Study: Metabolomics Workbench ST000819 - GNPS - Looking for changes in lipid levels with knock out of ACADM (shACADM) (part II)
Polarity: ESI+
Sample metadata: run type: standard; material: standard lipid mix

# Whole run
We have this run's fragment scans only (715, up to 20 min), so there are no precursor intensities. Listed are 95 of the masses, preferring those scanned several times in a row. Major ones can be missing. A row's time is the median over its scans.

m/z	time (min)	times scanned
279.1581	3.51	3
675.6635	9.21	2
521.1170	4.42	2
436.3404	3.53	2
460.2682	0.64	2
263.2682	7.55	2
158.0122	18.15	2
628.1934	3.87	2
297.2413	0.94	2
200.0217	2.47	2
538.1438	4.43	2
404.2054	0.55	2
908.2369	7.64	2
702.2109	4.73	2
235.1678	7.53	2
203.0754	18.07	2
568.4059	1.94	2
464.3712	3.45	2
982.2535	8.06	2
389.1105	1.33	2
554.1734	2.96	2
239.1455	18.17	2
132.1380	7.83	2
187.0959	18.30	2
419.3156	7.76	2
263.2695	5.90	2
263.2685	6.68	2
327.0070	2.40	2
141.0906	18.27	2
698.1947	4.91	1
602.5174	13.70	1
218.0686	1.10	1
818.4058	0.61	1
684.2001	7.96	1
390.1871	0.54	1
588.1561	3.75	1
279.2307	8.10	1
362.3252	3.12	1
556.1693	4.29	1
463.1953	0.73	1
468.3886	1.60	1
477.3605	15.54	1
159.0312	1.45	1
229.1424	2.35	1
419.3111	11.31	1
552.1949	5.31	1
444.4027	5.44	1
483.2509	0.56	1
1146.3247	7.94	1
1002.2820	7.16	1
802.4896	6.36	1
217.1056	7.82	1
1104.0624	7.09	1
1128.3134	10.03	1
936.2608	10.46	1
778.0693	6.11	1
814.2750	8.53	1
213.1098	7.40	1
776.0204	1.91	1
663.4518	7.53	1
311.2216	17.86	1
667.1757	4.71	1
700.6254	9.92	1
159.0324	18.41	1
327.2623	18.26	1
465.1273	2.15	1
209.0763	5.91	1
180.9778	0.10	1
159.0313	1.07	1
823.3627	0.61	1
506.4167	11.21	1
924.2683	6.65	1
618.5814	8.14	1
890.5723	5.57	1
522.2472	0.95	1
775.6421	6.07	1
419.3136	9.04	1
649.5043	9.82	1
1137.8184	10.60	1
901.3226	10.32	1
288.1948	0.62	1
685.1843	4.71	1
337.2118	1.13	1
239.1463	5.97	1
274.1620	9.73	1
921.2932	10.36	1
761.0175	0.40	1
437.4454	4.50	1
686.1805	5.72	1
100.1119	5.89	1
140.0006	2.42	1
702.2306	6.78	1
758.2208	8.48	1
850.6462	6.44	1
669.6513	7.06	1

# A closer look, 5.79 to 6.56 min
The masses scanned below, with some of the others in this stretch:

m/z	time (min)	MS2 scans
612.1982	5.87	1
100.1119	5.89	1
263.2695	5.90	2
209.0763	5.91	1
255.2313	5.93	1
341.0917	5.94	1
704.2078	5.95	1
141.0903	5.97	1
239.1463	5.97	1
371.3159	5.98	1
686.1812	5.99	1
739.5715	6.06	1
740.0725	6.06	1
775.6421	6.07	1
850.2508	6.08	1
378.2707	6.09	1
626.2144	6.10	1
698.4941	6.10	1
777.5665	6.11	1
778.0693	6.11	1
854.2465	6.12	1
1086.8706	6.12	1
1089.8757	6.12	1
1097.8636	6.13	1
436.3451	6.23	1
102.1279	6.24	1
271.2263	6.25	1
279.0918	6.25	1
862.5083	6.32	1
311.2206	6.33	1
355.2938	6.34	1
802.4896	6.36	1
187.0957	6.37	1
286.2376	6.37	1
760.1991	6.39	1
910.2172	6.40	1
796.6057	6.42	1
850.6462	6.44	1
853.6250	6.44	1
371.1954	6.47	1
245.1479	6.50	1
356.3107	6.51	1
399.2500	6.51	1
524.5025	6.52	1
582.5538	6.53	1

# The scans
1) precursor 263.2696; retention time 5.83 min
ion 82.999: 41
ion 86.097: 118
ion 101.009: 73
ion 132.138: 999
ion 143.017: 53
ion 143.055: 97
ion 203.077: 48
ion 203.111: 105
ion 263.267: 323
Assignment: Possibly a dimer of the ion at 132.138. Fragments with one fitting formula: 132.138 C7H18NO+. No confident formula. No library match.

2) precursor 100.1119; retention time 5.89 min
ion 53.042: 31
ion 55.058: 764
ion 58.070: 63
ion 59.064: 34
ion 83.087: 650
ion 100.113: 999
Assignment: Best ion formula, uncertain: C6H14N+. This spectrum alone may not be enough to confirm it.

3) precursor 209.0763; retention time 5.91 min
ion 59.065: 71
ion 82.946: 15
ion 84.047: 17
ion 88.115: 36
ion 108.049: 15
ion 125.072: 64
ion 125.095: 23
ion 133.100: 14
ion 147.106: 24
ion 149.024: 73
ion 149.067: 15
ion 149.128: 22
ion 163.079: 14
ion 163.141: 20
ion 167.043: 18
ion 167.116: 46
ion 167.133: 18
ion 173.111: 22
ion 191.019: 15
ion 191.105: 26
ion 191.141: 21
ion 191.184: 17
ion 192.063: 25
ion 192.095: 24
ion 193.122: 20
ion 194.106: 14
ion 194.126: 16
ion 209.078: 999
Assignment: No confident formula. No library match.

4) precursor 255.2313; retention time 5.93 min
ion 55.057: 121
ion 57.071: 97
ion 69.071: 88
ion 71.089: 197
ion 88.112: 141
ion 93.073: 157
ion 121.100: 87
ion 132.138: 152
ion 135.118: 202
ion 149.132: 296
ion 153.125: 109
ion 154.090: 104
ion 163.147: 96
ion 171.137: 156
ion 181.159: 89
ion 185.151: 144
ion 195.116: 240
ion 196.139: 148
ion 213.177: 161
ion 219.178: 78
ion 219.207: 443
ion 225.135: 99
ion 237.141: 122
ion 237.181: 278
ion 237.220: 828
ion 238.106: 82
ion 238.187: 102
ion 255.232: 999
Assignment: Ion formula C16H31O2+; adduct and structure open.

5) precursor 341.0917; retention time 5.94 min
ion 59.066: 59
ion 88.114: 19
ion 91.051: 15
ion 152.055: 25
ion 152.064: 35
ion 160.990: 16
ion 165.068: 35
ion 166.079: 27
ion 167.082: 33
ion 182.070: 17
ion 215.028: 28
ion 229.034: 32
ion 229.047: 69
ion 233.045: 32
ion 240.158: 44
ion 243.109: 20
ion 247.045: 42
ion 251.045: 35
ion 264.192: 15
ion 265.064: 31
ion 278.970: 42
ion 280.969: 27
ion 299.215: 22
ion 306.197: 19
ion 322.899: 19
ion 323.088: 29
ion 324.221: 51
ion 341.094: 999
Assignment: Likely formula C19H17O4P ([M+H]+, ion C19H18O4P+).

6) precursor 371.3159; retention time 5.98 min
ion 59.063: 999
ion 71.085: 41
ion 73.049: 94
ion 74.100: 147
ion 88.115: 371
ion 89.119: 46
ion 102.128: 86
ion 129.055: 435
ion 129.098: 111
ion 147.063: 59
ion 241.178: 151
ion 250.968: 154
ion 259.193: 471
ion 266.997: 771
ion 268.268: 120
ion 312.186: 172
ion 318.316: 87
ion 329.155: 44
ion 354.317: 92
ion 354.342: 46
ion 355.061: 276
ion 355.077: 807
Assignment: Best ion formula, uncertain: C22H43O4+. This spectrum alone may not be enough to confirm it.

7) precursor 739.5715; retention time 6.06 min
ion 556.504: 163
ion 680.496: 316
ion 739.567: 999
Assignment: Likely formula C40H81N2O6P ([M+Na]+, ion C40H81N2NaO6P+). Confidence 0.89. Likely class: Sphingolipids.
Peak assignments: 680.496 C37H72NNaO6P+; 739.567 C40H81N2NaO6P+ precursor

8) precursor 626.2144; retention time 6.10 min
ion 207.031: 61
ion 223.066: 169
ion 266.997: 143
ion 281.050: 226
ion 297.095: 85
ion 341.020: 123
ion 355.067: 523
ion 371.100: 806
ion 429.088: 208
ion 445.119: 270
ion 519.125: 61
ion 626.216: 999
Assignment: C31H41KNO8S+ fits the precursor's mass; [M+K]+ of C31H41NO8S. Structure not assigned.
Peak assignments: 207.031 C7H11O5S+; 626.216 C31H41KNO8S+ precursor

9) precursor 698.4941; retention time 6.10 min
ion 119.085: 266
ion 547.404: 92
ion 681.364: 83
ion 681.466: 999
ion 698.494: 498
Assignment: Best ion formula, uncertain: C42H68NO7+. Confidence 0.58.
Peak assignments: 119.085 C9H11+; 681.466 C42H65O7+; 698.494 C42H68NO7+ precursor
Possible structures for C42H64O7 [M+NH4]+ (probability): CCCCCCCCCCCCCCCCCC(=O)OCC(O)C1OC(c2ccc(C)c(C)c2)OC2COC(c3ccc(C)c(C)c3)OC21, p=0.14; none of these, p=0.86

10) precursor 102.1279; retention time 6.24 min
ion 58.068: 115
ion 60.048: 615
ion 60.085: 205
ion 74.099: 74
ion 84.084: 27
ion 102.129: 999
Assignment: Best ion formula, uncertain: C6H16N+.

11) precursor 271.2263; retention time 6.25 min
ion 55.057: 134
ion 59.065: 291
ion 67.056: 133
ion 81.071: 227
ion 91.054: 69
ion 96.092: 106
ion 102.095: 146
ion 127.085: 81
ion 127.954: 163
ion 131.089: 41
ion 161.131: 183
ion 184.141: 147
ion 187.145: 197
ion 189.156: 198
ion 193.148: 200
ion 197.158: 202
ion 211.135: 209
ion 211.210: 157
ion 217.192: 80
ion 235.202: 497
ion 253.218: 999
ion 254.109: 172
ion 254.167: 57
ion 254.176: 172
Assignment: Best ion formula, uncertain: C16H31O3+.

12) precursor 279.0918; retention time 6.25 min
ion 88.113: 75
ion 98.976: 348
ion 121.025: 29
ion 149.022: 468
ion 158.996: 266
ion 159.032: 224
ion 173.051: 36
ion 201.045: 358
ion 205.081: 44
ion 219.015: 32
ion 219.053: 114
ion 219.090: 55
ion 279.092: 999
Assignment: Likely metal adduct ion. Confidence 0.56.

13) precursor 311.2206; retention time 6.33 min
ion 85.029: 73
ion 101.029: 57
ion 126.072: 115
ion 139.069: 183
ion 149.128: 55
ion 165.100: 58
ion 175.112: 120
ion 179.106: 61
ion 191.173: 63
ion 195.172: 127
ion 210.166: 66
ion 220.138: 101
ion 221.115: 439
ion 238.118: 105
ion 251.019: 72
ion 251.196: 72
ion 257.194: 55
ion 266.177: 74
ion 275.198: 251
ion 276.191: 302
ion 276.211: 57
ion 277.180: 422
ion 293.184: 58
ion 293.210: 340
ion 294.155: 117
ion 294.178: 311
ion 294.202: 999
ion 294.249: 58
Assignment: Best ion formula, uncertain: C18H31O4+.

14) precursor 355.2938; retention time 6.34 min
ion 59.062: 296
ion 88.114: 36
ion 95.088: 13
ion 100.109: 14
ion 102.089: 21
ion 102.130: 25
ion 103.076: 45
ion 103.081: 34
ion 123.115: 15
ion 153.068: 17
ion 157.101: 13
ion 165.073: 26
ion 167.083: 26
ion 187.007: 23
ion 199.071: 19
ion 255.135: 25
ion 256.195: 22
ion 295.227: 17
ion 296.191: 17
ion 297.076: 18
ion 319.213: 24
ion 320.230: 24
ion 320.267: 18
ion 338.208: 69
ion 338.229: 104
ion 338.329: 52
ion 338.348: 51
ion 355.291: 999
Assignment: Best ion formula, uncertain: C20H39N2O3+. This ion alone may not settle the call.

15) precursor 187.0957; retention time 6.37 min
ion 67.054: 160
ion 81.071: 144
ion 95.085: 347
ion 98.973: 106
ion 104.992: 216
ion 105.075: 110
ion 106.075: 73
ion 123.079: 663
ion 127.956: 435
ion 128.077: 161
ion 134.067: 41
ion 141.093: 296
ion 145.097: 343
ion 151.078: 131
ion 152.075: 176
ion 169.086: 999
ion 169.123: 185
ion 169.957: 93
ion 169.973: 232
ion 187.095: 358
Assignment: Likely formula C9H14O4 ([M+H]+, ion C9H15O4+).

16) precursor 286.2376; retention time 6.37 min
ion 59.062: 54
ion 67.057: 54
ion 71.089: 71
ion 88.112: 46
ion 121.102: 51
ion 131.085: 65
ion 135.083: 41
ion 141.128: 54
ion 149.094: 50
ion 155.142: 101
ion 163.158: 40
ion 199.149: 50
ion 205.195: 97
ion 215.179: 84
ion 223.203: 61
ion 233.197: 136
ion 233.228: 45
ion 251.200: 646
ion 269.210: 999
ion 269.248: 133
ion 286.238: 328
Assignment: Best ion formula, uncertain: C16H32NO3+. Confidence 0.80.
Peak assignments: 88.112 C5H14N+; 121.102 C9H13+; 131.085 C10H11+; 141.128 C9H17O+; 155.142 C10H19O+; 205.195 C15H25+; 215.179 C16H23+; 251.200 C16H27O2+; 269.210 C16H29O3+; 286.238 C16H32NO3+ precursor

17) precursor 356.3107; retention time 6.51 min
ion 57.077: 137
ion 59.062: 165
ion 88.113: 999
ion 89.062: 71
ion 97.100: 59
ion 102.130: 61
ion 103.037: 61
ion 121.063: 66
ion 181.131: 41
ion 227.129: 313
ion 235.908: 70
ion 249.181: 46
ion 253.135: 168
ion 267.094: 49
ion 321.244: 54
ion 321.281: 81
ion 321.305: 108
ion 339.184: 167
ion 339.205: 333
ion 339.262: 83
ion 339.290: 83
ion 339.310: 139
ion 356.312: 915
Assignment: Fragments with one fitting formula: 103.037 C4H7O3+, 97.100 C7H13+, 88.113 C5H14N+. No confident formula. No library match.

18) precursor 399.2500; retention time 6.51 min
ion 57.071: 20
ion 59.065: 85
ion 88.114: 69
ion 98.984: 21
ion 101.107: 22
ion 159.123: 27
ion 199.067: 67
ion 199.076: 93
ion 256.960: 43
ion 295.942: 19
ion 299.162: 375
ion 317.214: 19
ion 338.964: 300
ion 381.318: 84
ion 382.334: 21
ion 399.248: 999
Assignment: Tri(butoxyethyl)phosphate, CCCCOCCOP(=O)(OCCOCCCC)OCCOCCCC or a close isomer (C18H39O7P, [M+H]+).

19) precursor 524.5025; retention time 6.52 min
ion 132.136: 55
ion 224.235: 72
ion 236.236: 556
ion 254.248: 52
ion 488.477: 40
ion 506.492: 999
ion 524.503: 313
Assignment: Probably Cer 33:1;O2, C33H65NO3, as [M+H]+. Confidence 0.80.
Peak assignments: 224.235 C15H30N+; 236.236 C16H30N+; 254.248 C16H32NO+; 506.492 C33H64NO2+; 524.503 C33H66NO3+ precursor

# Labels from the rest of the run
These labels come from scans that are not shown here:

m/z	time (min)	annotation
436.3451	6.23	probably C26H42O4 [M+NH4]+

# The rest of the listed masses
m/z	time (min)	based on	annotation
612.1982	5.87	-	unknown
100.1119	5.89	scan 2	tentatively C6H14N+
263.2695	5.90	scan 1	unknown
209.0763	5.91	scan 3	unknown
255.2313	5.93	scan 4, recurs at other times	probably C16H31O2+ (perhaps background, or a peak's tail)
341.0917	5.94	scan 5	probably C19H17O4P [M+H]+
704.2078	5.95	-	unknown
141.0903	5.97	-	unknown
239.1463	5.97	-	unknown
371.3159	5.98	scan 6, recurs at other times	tentatively C22H43O4+ (perhaps background, or a peak's tail)
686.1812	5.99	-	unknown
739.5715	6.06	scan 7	probably C40H81N2O6P [M+Na]+
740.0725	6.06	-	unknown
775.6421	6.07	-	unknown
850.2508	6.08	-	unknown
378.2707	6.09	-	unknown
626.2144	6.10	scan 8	probably C31H41NO8S [M+K]+
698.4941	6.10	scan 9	tentatively C42H68NO7+
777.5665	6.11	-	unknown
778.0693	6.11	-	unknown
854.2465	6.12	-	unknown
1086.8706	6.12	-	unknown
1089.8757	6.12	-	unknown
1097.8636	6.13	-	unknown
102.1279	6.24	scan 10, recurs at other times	tentatively C6H16N+ (perhaps background, or a peak's tail)
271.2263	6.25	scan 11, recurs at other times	tentatively C16H31O3+ (perhaps background, or a peak's tail)
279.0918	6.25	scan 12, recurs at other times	probably a metal adduct ion (perhaps background, or a peak's tail)
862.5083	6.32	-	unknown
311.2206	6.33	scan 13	tentatively C18H31O4+
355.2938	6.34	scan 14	tentatively C20H39N2O3+
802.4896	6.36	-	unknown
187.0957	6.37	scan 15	probably C9H14O4 [M+H]+
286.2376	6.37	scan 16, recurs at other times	tentatively C16H32NO3+ (perhaps background, or a peak's tail)
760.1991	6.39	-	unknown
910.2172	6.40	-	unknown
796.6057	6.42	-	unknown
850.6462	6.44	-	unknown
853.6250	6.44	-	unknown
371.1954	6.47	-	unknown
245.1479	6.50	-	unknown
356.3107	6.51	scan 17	unknown
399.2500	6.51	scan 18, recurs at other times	likely Tri(butoxyethyl)phosphate or an isomer, C18H39O7P [M+H]+, usually a lab contaminant (perhaps background, or a peak's tail)
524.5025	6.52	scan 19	likely Cer 33:1;O2, C33H65NO3 [M+H]+
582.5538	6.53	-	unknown